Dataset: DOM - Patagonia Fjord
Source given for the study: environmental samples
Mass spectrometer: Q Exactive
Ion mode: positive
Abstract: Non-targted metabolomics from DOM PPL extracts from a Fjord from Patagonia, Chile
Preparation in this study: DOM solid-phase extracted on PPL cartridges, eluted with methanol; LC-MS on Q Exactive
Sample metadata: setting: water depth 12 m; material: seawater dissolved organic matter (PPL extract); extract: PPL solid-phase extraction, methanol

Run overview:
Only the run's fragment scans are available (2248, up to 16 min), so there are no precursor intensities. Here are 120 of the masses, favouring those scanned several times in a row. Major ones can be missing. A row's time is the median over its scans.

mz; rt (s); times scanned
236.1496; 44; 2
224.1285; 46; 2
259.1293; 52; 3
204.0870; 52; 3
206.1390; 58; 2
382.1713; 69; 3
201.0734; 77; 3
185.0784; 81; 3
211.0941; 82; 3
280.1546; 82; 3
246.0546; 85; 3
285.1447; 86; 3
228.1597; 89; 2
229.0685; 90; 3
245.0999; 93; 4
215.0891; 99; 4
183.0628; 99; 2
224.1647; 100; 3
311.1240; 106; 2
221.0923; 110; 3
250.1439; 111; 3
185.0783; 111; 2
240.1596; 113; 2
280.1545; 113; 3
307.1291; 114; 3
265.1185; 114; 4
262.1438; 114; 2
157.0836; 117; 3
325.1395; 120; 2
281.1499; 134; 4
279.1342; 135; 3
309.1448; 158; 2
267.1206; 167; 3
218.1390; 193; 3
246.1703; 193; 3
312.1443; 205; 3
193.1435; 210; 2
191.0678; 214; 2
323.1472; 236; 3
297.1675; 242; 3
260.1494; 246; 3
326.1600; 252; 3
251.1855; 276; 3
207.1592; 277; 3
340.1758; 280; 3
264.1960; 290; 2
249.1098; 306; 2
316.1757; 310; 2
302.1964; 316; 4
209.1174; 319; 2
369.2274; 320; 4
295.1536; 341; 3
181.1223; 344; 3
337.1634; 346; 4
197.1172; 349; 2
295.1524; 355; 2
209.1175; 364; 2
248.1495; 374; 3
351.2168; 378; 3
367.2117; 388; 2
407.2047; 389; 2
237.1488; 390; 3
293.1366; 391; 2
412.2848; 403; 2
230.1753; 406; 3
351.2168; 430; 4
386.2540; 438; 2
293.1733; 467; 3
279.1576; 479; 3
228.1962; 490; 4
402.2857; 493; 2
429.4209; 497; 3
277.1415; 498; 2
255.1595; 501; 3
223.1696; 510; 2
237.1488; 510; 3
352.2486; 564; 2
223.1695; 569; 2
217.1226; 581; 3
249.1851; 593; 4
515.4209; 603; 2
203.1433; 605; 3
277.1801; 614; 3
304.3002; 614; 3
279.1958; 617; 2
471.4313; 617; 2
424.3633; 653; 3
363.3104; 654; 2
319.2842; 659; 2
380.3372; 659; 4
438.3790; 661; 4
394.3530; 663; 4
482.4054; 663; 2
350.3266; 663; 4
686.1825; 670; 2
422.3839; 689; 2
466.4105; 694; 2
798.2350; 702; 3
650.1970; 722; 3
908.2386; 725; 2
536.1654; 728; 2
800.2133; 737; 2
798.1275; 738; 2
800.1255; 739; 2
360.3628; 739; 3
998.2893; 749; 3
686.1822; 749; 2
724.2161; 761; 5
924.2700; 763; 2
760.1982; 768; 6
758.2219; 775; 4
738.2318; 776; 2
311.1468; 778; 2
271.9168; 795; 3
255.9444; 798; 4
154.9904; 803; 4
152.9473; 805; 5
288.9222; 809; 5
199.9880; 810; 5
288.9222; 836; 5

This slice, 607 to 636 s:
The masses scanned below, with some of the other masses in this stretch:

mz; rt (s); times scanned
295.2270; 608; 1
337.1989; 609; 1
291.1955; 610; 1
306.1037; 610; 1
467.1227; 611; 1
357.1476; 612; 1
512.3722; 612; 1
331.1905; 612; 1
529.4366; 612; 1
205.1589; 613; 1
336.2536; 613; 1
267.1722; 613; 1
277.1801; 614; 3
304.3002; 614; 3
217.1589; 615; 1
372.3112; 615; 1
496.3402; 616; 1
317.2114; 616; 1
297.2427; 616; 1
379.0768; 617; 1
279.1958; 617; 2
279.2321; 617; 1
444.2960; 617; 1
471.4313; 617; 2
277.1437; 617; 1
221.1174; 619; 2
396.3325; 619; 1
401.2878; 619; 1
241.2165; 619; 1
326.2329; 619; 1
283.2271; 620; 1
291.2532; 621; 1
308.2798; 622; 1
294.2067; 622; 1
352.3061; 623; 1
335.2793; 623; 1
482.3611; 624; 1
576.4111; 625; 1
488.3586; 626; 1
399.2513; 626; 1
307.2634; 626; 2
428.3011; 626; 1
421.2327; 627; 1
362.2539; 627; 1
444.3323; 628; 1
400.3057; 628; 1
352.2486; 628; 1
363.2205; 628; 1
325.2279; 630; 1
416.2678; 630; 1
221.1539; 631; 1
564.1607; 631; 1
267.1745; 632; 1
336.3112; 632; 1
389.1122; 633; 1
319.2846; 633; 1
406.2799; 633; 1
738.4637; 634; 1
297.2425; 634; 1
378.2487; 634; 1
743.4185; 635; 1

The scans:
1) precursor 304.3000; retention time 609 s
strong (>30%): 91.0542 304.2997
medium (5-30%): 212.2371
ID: [M]+ of C21H38N: Benzododecinium, CCCCCCCCCCCC[N+](C)(C)Cc1ccccc1, or an isomer much like it. Class: Benzene and substituted derivatives.
Annotated peaks: 304.2997 C21H38N+ precursor; 212.2371 C14H30N+ loss of C7H8; 91.0542 C7H7+

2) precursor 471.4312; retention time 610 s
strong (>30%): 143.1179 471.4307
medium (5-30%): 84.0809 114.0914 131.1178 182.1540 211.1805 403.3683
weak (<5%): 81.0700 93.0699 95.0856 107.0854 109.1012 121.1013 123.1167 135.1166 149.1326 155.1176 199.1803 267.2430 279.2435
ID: Ion C31H55N2O+, likely [M+H]+ of C31H54N2O; structure open. Class: Prenol lipids.
Annotated peaks: 471.4307 C31H55N2O+ precursor; 403.3683 C26H47N2O+ loss of C5H8; 279.2435 C17H31N2O+; 267.2430 C16H31N2O+; 211.1805 C12H23N2O+; 199.1803 C11H23N2O+; 182.1540 C11H20NO+; 149.1326 C11H17+; 143.1179 C7H15N2O+; 135.1166 C10H15+; 131.1178 C6H15N2O+; 123.1167 C9H15+; 114.0914 C6H12NO+; 109.1012 C8H13+; 95.0856 C7H11+; 84.0809 C5H10N+

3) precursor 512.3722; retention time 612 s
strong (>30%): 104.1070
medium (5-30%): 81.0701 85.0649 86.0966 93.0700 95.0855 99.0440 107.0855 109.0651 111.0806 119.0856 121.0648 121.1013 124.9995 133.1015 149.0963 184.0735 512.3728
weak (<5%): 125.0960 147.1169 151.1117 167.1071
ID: Composition C25H55NO7P+; not identified further. Class: Glycerophospholipids.
Annotated peaks: 512.3728 C25H55NO7P+ precursor; 184.0735 C5H15NO4P+; 167.1071 C10H15O2+; 151.1117 C10H15O+; 149.0963 C10H13O+; 147.1169 C11H15+; 133.1015 C10H13+; 125.0960 C8H13O+; 124.9995 C2H6O4P+; 121.0648 C8H9O+; 119.0856 C9H11+; 111.0806 C7H11O+; 109.0651 C7H9O+; 107.0855 C8H11+; 104.1070 C5H14NO+; 99.0440 C5H7O2+; 95.0855 C7H11+; 93.0700 C7H9+; 86.0966 C5H12N+; 85.0649 C5H9O+; 81.0701 C6H9+

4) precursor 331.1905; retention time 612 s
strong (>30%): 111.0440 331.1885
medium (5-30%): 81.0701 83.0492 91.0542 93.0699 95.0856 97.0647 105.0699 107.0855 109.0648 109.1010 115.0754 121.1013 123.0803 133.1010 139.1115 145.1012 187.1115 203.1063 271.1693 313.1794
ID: Composition C20H27O4+; not identified further.
Annotated peaks: 331.1885 C20H27O4+ precursor; 313.1794 C20H25O3+ loss of H2O; 271.1693 C18H23O2+ loss of C2H4O2; 203.1063 C13H15O2+; 187.1115 C13H15O+; 145.1012 C11H13+; 139.1115 C9H15O+; 133.1010 C10H13+; 115.0754 C6H11O2+; 111.0440 C6H7O2+; 109.1010 C8H13+; 109.0648 C7H9O+; 107.0855 C8H11+; 105.0699 C8H9+; 97.0647 C6H9O+; 95.0856 C7H11+; 93.0699 C7H9+; 91.0542 C7H7+; 83.0492 C5H7O+; 81.0701 C6H9+

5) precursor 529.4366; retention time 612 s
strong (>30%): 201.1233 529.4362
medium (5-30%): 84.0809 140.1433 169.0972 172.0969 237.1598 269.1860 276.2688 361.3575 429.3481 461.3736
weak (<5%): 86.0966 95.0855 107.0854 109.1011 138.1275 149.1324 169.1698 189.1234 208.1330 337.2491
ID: Ion C33H57N2O3+, likely [M+H]+ of C33H56N2O3; structure open. Class: Prenol lipids.
Annotated peaks: 529.4362 C33H57N2O3+ precursor; 461.3736 C28H49N2O3+ loss of C5H8; 429.3481 C27H45N2O2+; 361.3575 C24H45N2+; 337.2491 C19H33N2O3+; 276.2688 C19H34N+; 269.1860 C14H25N2O3+; 237.1598 C13H21N2O2+; 208.1330 C12H18NO2+; 201.1233 C9H17N2O3+; 189.1234 C8H17N2O3+; 172.0969 C8H14NO3+; 169.1698 C10H21N2+; 169.0972 C8H13N2O2+; 149.1324 C11H17+; 140.1433 C9H18N+; 138.1275 C9H16N+; 109.1011 C8H13+; 107.0854 C8H11+; 95.0855 C7H11+; 86.0966 C5H12N+; 84.0809 C5H10N+

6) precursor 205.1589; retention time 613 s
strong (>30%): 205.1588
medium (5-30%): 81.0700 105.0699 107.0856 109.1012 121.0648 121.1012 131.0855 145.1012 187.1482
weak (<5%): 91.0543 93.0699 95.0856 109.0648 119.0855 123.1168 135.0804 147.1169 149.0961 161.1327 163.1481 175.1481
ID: Composition C14H21O+; not identified further.
Annotated peaks: 205.1588 C14H21O+ precursor; 187.1482 C14H19+ loss of H2O; 175.1481 C13H19+ loss of CH2O; 163.1481 C12H19+ loss of C2H2O; 161.1327 C12H17+ loss of C2H4O; 149.0961 C10H13O+ loss of C4H8; 147.1169 C11H15+ loss of C3H6O; 145.1012 C11H13+ loss of C3H8O; 135.0804 C9H11O+ loss of C5H10; 131.0855 C10H11+ loss of C4H10O; 123.1168 C9H15+ loss of C5H6O; 121.0648 C8H9O+ loss of C6H12; 119.0855 C9H11+ loss of C5H10O; 109.1012 C8H13+ loss of C6H8O; 109.0648 C7H9O+ loss of C7H12; 107.0856 C8H11+ loss of C6H10O; 105.0699 C8H9+; 95.0856 C7H11+; 93.0699 C7H9+; 91.0543 C7H7+; 81.0700 C6H9+

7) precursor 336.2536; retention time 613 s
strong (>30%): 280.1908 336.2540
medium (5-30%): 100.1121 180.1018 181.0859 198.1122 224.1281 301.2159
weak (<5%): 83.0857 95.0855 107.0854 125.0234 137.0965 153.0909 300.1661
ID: Composition C20H34NO3+; not identified further.
Annotated peaks: 336.2540 C20H34NO3+ precursor; 301.2159 C20H29O2+ loss of H2O + NH3; 280.1908 C16H26NO3+ loss of C4H8; 224.1281 C12H18NO3+; 198.1122 C10H16NO3+; 181.0859 C10H13O3+; 180.1018 C10H14NO2+; 153.0909 C9H13O2+; 125.0234 C6H5O3+; 100.1121 C6H14N+; 83.0857 C6H11+

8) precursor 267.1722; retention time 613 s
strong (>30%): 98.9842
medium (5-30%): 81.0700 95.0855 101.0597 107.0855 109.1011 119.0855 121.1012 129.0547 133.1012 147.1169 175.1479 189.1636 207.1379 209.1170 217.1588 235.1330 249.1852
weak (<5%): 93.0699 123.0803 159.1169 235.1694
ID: Ion C12H28O4P+, likely [M+H]+ of C12H27O4P; structure open. Class: Organic phosphoric acids and derivatives.
Annotated peaks: 159.1169 C12H15+; 147.1169 C11H15+; 133.1012 C10H13+; 119.0855 C9H11+; 109.1011 C8H13+; 107.0855 C8H11+; 98.9842 H4O4P+; 95.0855 C7H11+; 93.0699 C7H9+; 81.0700 C6H9+

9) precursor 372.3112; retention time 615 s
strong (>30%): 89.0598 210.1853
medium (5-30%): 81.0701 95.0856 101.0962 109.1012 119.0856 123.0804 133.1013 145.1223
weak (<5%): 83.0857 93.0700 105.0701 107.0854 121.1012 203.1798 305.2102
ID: Composition C21H42NO4+; not identified further.
Annotated peaks: 210.1853 C13H24NO+; 145.1223 C8H17O2+; 133.1013 C10H13+; 119.0856 C9H11+; 109.1012 C8H13+; 107.0854 C8H11+; 101.0962 C6H13O+; 95.0856 C7H11+; 93.0700 C7H9+; 83.0857 C6H11+; 81.0701 C6H9+

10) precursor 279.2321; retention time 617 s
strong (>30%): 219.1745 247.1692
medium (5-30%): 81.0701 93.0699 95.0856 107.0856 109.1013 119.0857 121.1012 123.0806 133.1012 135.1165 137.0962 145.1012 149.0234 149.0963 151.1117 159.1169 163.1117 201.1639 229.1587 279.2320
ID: Composition C18H31O2+; not identified further.
Annotated peaks: 279.2320 C18H31O2+ precursor; 219.1745 C15H23O+ loss of C3H8O; 201.1639 C15H21+; 163.1117 C11H15O+; 151.1117 C10H15O+; 149.0963 C10H13O+; 145.1012 C11H13+; 137.0962 C9H13O+; 135.1165 C10H15+; 133.1012 C10H13+; 119.0857 C9H11+; 109.1013 C8H13+; 107.0856 C8H11+; 95.0856 C7H11+; 93.0699 C7H9+; 81.0701 C6H9+

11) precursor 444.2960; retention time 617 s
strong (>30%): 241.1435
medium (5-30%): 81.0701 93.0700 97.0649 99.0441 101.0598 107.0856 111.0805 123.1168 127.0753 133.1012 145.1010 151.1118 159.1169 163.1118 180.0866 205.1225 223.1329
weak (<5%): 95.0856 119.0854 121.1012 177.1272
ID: Ion C23H42NO7+, likely [M+NH4]+ of C23H38O7; structure open.
Annotated peaks: 241.1435 C13H21O4+; 223.1329 C13H19O3+; 205.1225 C13H17O2+; 180.0866 C6H14NO5+; 177.1272 C12H17O+; 163.1118 C11H15O+; 159.1169 C12H15+; 151.1118 C10H15O+; 145.1010 C11H13+; 133.1012 C10H13+; 127.0753 C7H11O2+; 123.1168 C9H15+; 119.0854 C9H11+; 111.0805 C7H11O+; 107.0856 C8H11+; 101.0598 C5H9O2+; 99.0441 C5H7O2+; 97.0649 C6H9O+; 95.0856 C7H11+; 93.0700 C7H9+; 81.0701 C6H9+

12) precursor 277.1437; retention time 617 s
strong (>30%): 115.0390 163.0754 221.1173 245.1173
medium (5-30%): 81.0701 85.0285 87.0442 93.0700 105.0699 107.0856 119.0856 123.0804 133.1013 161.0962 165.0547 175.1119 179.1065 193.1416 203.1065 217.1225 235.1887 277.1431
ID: Composition C16H21O4+; not identified further.
Annotated peaks: 277.1431 C16H21O4+ precursor; 245.1173 C15H17O3+ loss of CH4O; 221.1173 C13H17O3+ loss of C3H4O; 217.1225 C14H17O2+ loss of C2H4O2; 203.1065 C13H15O2+ loss of C3H6O2; 179.1065 C11H15O2+ loss of C5H6O2; 175.1119 C12H15O+; 165.0547 C9H9O3+; 163.0754 C10H11O2+; 161.0962 C11H13O+; 133.1013 C10H13+; 119.0856 C9H11+; 115.0390 C5H7O3+; 107.0856 C8H11+; 105.0699 C8H9+; 93.0700 C7H9+; 87.0442 C4H7O2+; 85.0285 C4H5O2+; 81.0701 C6H9+

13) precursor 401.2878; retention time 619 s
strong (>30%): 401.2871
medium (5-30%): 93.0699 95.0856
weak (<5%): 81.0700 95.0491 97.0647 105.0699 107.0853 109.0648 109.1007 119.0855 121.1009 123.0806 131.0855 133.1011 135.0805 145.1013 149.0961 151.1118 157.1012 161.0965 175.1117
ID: Ion formula probably C20H42NaO6+. This ion alone may not settle the call.
Annotated peaks: 401.2871 C20H42NaO6+ precursor; 175.1117 C12H15O+; 161.0965 C11H13O+; 157.1012 C12H13+; 151.1118 C10H15O+; 149.0961 C10H13O+; 145.1013 C11H13+; 135.0805 C9H11O+; 133.1011 C10H13+; 131.0855 C10H11+; 119.0855 C9H11+; 109.1007 C8H13+; 109.0648 C7H9O+; 107.0853 C8H11+; 105.0699 C8H9+; 97.0647 C6H9O+; 95.0856 C7H11+; 95.0491 C6H7O+; 93.0699 C7H9+; 81.0700 C6H9+

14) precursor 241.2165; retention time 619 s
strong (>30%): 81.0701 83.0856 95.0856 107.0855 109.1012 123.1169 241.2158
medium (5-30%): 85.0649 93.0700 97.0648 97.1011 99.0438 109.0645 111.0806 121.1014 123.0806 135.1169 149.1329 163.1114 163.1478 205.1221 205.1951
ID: Ion C15H29O2+, likely [M+H]+ of C15H28O2; structure open.
Annotated peaks: 241.2158 C15H29O2+ precursor; 205.1951 C15H25+ loss of 2 H2O; 163.1478 C12H19+; 123.1169 C9H15+; 111.0806 C7H11O+; 109.1012 C8H13+; 109.0645 C7H9O+; 107.0855 C8H11+; 99.0438 C5H7O2+; 97.1011 C7H13+; 97.0648 C6H9O+; 95.0856 C7H11+; 93.0700 C7H9+; 85.0649 C5H9O+; 83.0856 C6H11+; 81.0701 C6H9+

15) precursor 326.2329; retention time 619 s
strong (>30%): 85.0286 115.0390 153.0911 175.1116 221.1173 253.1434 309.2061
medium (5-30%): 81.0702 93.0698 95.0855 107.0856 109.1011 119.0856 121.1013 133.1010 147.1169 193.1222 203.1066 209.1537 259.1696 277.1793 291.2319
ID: Ion formula probably C18H32NO4+.
Annotated peaks: 309.2061 C18H29O4+ loss of NH3; 277.1793 C17H25O3+; 259.1696 C17H23O2+; 253.1434 C14H21O4+ loss of C4H11N; 209.1537 C13H21O2+; 193.1222 C12H17O2+; 175.1116 C12H15O+; 153.0911 C9H13O2+; 147.1169 C11H15+; 133.1010 C10H13+; 119.0856 C9H11+; 115.0390 C5H7O3+; 109.1011 C8H13+; 107.0856 C8H11+; 95.0855 C7H11+; 93.0698 C7H9+; 85.0286 C4H5O2+; 81.0702 C6H9+

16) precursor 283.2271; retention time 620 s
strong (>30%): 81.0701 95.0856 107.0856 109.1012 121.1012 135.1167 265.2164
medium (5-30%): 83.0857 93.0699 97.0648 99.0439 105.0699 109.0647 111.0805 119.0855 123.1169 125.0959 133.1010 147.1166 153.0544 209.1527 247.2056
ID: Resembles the [M+H-H2O]+ spectrum of FA 18:2;O3 (m/z 311.2217); the precursor differs by -CO. That gives C17H31O3+. The formula is firmer than the structure.
Annotated peaks: 265.2164 C17H29O2+ loss of H2O; 247.2056 C17H27O+ loss of 2 H2O; 147.1166 C11H15+; 135.1167 C10H15+; 133.1010 C10H13+; 125.0959 C8H13O+; 123.1169 C9H15+; 119.0855 C9H11+; 111.0805 C7H11O+; 109.1012 C8H13+; 109.0647 C7H9O+; 107.0856 C8H11+; 105.0699 C8H9+; 97.0648 C6H9O+; 95.0856 C7H11+; 93.0699 C7H9+; 83.0857 C6H11+; 81.0701 C6H9+

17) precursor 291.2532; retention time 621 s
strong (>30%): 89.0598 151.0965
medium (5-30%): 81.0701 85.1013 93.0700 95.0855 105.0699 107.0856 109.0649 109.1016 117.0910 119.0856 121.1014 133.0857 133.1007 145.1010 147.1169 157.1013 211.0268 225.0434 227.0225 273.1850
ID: Ion formula probably C16H35O4+. May be an in-source fragment.
Annotated peaks: 151.0965 C6H15O4+; 147.1169 C11H15+; 133.1007 C10H13+; 119.0856 C9H11+; 117.0910 C6H13O2+; 109.1016 C8H13+; 109.0649 C7H9O+; 107.0856 C8H11+; 105.0699 C8H9+; 95.0855 C7H11+; 93.0700 C7H9+; 85.1013 C6H13+; 81.0701 C6H9+

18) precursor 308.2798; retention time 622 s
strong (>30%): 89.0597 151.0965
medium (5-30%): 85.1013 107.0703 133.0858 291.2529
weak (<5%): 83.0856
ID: Tentatively 2-[2-(2-decoxyethoxy)ethoxy]ethanol, CCCCCCCCCCOCCOCCOCCO or a related isomer (C16H34O4, [M+NH4]+). Class: Organooxygen compounds.
Annotated peaks: 291.2529 C16H35O4+ loss of NH3; 151.0965 C6H15O4+; 107.0703 C4H11O3+; 85.1013 C6H13+

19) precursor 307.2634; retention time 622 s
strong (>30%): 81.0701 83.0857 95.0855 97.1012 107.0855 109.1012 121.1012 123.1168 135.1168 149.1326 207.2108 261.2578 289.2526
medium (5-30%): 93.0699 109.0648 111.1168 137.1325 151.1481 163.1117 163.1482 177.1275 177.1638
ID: Composition C20H35O2+; not identified further.
Annotated peaks: 289.2526 C20H33O+ loss of H2O; 261.2578 C19H33+ loss of CH2O2; 207.2108 C15H27+; 177.1638 C13H21+; 177.1275 C12H17O+; 163.1482 C12H19+; 163.1117 C11H15O+; 151.1481 C11H19+; 149.1326 C11H17+; 137.1325 C10H17+; 135.1168 C10H15+; 123.1168 C9H15+; 111.1168 C8H15+; 109.1012 C8H13+; 109.0648 C7H9O+; 107.0855 C8H11+; 97.1012 C7H13+; 95.0855 C7H11+; 93.0699 C7H9+; 83.0857 C6H11+; 81.0701 C6H9+

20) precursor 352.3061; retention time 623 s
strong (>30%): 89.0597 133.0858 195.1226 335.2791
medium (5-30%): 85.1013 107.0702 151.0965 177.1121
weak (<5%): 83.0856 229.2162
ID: Ion C18H42NO5+, likely [M+NH4]+ of C18H38O5; structure open. Class: Organooxygen compounds.
Candidates for C18H38O5 [M+NH4]+, with the chance of each: 2-[2-[2-(2-decoxyethoxy)ethoxy]ethoxy]ethanol, CCCCCCCCCCOCCOCCOCCOCCO, p=0.37; 2-[2-[2-[2-(8-methylnonoxy)ethoxy]ethoxy]ethoxy]ethanol, CC(C)CCCCCCCOCCOCCOCCOCCO, p=0.05; other, p=0.58
Annotated peaks: 335.2791 C18H39O5+ loss of NH3; 195.1226 C8H19O5+; 151.0965 C6H15O4+; 107.0702 C4H11O3+; 85.1013 C6H13+

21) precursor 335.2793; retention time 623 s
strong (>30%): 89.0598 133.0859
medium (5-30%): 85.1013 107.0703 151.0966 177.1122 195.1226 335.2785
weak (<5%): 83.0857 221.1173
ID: Comes out with scan 20, and the two masses fit one molecule, C18H38O5, as [M+NH4]+ there and [M+H]+ here. The ion is then C18H39O5+.
Annotated peaks: 335.2785 C18H39O5+ precursor; 195.1226 C8H19O5+; 151.0966 C6H15O4+; 107.0703 C4H11O3+; 83.0857 C6H11+

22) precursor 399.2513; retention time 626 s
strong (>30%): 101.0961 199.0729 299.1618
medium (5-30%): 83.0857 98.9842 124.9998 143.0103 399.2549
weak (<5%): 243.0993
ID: [M+H]+ of Tri(butoxyethyl)phosphate (C18H39O7P); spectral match. CCCCOCCOP(=O)(OCCOCCCC)OCCOCCCC. (Organic acids and derivatives / Organic phosphoric acids and derivatives).
Annotated peaks: 399.2549 C18H40O7P+ precursor; 299.1618 C12H28O6P+ (*OP(=O)(OCCOCCCC)OCCOCCCC); 243.0993 C8H20O6P+; 199.0729 C6H16O5P+; 143.0103 C2H8O5P+; 124.9998 C2H6O4P+; 101.0961 C6H13O+ (*CCOCCCC); 98.9842 H4O4P+; 83.0857 C6H11+

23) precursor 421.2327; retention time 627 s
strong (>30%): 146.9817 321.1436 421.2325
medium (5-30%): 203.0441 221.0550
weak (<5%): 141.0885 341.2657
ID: Comes out with scan 22, and the two masses fit one molecule, C18H39O7P, as [M+H]+ there and [M+Na]+ here. That would make the ion C18H39NaO7P+.
Candidates for C18H39O7P [M+Na]+, with the chance of each: Tri(butoxyethyl)phosphate, CCCCOCCOP(=O)(OCCOCCCC)OCCOCCCC, p=0.17; other, p=0.83
Annotated peaks: 421.2325 C18H39NaO7P+ precursor; 341.2657 C18H38NaO4+ loss of HPO3; 321.1436 C12H27NaO6P+; 221.0550 C6H15NaO5P+; 203.0441 C6H13NaO4P+; 146.9817 C2H5NaO4P+; 141.0885 C6H14NaO2+

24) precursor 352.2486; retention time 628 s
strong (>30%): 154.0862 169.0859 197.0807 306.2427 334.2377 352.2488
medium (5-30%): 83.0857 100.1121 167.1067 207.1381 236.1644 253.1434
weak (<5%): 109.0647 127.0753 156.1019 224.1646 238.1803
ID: Ion C20H34NO4+, likely [M+H]+ of C20H33NO4; structure open.
Annotated peaks: 352.2488 C20H34NO4+ precursor; 334.2377 C20H32NO3+ loss of H2O; 306.2427 C19H32NO2+ loss of CH2O2; 253.1434 C14H21O4+ loss of C6H13N; 236.1644 C14H22NO2+; 207.1381 C13H19O2+; 197.0807 C10H13O4+; 169.0859 C9H13O3+; 167.1067 C10H15O2+; 156.1019 C8H14NO2+; 154.0862 C8H12NO2+; 109.0647 C7H9O+; 100.1121 C6H14N+; 83.0857 C6H11+

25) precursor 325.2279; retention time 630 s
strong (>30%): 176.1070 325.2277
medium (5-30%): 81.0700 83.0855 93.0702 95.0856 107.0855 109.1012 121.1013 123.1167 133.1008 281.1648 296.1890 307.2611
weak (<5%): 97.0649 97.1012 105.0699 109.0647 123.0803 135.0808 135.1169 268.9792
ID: Composition C21H29N2O+; not identified further. Class: Benzene and substituted derivatives.
Annotated peaks: 325.2277 C21H29N2O+ precursor; 296.1890 C19H24N2O+•; 281.1648 C18H21N2O+ loss of C3H8; 176.1070 C11H14NO+; 135.1169 C10H15+; 135.0808 C9H11O+; 133.1008 C10H13+; 123.1167 C9H15+; 109.1012 C8H13+; 109.0647 C7H9O+; 107.0855 C8H11+; 105.0699 C8H9+; 97.1012 C7H13+; 97.0649 C6H9O+; 95.0856 C7H11+; 93.0702 C7H9+; 83.0855 C6H11+; 81.0700 C6H9+

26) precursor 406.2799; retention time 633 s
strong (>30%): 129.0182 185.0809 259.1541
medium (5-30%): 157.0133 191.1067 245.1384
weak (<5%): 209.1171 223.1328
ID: Ion C20H40NO7+, likely [M+NH4]+ of C20H36O7; structure open. Class: Carboxylic acids and derivatives.
Candidates for C20H36O7 [M+NH4]+, with the chance of each: CCCCCCOC(=O)C(O)(CC(=O)OCCCC)CC(=O)OCCCC, p=0.28; CCCCCCOC(=O)CC(O)(CC(=O)OCCCC)C(=O)OCCCC (in silico), p=0.15; tributyl 2-ethoxypropane-1,2,3-tricarboxylate, CCCCOC(=O)CC(CC(=O)OCCCC)(OCC)C(=O)OCCCC, p=0.04; other, p=0.53
Annotated peaks: 259.1541 C13H23O5+; 245.1384 C12H21O5+; 209.1171 C12H17O3+; 191.1067 C12H15O2+; 185.0809 C9H13O4+; 157.0133 C6H5O5+; 129.0182 C5H5O4+

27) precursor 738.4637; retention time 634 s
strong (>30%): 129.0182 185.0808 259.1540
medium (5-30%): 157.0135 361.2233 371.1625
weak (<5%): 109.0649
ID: [2M+NH4]+ of C18H32O7; probably Tributyl citrate, CCCCOC(=O)CC(O)(CC(=O)OCCCC)C(=O)OCCCC or a near isomer. Class: Carboxylic acids and derivatives. This ion alone may not settle the call.
Annotated peaks: 259.1540 C13H23O5+; 185.0808 C9H13O4+; 157.0135 C6H5O5+; 129.0182 C5H5O4+

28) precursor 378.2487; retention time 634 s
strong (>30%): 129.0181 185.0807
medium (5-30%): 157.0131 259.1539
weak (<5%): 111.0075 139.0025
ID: Elutes with scan 27, and together they fit one molecule, C18H32O7, as [2M+NH4]+ there and [M+NH4]+ here. Level 2: Tributyl citrate | C18H32O7 | [M+NH4]+ | CCCCOC(=O)CC(O)(CC(=O)OCCCC)C(=O)OCCCC. Compound class: Organic acids and derivatives > Carboxylic acids and derivatives.
Annotated peaks: 259.1539 C13H23O5+; 185.0807 C9H13O4+; 157.0131 C6H5O5+; 129.0181 C5H5O4+; 111.0075 C5H3O3+

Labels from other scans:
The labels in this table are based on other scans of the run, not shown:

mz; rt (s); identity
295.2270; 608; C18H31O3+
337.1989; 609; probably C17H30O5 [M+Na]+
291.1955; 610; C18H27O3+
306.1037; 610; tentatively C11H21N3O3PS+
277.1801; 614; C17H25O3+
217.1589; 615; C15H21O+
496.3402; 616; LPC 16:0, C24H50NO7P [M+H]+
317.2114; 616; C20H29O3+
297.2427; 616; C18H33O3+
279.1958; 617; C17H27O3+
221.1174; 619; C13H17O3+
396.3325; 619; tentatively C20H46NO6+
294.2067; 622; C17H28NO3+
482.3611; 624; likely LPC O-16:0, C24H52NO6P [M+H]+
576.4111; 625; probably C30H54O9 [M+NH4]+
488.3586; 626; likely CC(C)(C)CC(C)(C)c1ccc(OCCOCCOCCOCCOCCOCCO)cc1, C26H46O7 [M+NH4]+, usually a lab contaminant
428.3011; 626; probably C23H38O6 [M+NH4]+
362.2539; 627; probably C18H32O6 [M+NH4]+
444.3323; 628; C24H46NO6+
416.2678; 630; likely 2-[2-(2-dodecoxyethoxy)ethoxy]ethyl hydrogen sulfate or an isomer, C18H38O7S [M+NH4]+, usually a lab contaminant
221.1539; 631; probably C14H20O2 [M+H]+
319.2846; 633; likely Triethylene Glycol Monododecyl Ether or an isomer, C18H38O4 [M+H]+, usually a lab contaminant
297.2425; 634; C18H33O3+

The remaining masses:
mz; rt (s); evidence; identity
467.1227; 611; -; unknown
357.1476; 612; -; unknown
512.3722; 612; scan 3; C25H55NO7P+
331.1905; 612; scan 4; C20H27O4+
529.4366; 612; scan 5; probably C33H56N2O3 [M+H]+
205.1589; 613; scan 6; C14H21O+
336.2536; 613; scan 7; C20H34NO3+
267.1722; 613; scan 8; probably C12H27O4P [M+H]+
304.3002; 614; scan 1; Benzododecinium or an isomer, C21H38N [M]+, usually a lab contaminant
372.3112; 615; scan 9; C21H42NO4+
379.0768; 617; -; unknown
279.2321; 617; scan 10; C18H31O2+
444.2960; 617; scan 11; probably C23H38O7 [M+NH4]+
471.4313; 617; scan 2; probably C31H54N2O [M+H]+
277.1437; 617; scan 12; C16H21O4+
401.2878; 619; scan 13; tentatively C20H42NaO6+
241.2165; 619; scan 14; probably C15H28O2 [M+H]+
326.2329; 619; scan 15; tentatively C18H32NO4+
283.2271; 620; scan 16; C17H31O3+
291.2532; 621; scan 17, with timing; probably [M+H]+ of the molecule that gives 308.2798 (tentatively 2-[2-(2-decoxyethoxy)ethoxy]ethanol or an isomer), usually a lab contaminant
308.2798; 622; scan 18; tentatively 2-[2-(2-decoxyethoxy)ethoxy]ethanol or an isomer, C16H34O4 [M+NH4]+, usually a lab contaminant
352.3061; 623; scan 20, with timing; probably [M+NH4]+ of the molecule that gives 335.2793 (C18H38O5)
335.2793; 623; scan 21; probably C18H38O5 [M+H]+
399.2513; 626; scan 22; putatively Tri(butoxyethyl)phosphate, C18H39O7P [M+H]+, usually a lab contaminant
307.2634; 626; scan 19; C20H35O2+
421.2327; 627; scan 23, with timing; probably [M+Na]+ of the molecule that gives 399.2513 (putatively Tri(butoxyethyl)phosphate), usually a lab contaminant
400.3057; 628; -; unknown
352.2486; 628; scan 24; probably C20H33NO4 [M+H]+
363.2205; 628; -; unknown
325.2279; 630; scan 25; C21H29N2O+
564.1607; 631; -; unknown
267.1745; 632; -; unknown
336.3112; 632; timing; probably [M+NH4]+ of the molecule that gives 319.2846 (likely Triethylene Glycol Monododecyl Ether or an isomer), usually a lab contaminant
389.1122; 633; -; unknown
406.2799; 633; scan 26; probably C20H36O7 [M+NH4]+
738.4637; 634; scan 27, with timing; probably [2M+NH4]+ of the molecule that gives 378.2487 (putatively Tributyl citrate), usually a lab contaminant
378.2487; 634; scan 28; putatively Tributyl citrate, C18H32O7 [M+NH4]+, usually a lab contaminant
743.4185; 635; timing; probably [2M+Na]+ of the molecule that gives 378.2487 (putatively Tributyl citrate), usually a lab contaminant

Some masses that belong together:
- At 622 s, 2 masses probably come from one molecule, tentatively 2-[2-(2-decoxyethoxy)ethoxy]ethanol or an isomer (C16H34O4), usually a lab contaminant: 308.2798 [M+NH4]+ and 291.2532 [M+H]+.
- At 623 s, 2 masses probably come from one molecule, C18H38O5: 335.2793 [M+H]+ and 352.3061 [M+NH4]+.
- At 626 s, 2 masses probably come from one molecule, putatively Tri(butoxyethyl)phosphate (C18H39O7P), usually a lab contaminant: 399.2513 [M+H]+ and 421.2327 [M+Na]+.
- At 633 s, 2 masses probably come from one molecule, likely Triethylene Glycol Monododecyl Ether or an isomer (C18H38O4), usually a lab contaminant: 319.2846 [M+H]+ and 336.3112 [M+NH4]+.
- At 634 s, 3 masses probably come from one molecule, putatively Tributyl citrate (C18H32O7), usually a lab contaminant: 378.2487 [M+NH4]+, 743.4185 [2M+Na]+ and 738.4637 [2M+NH4]+.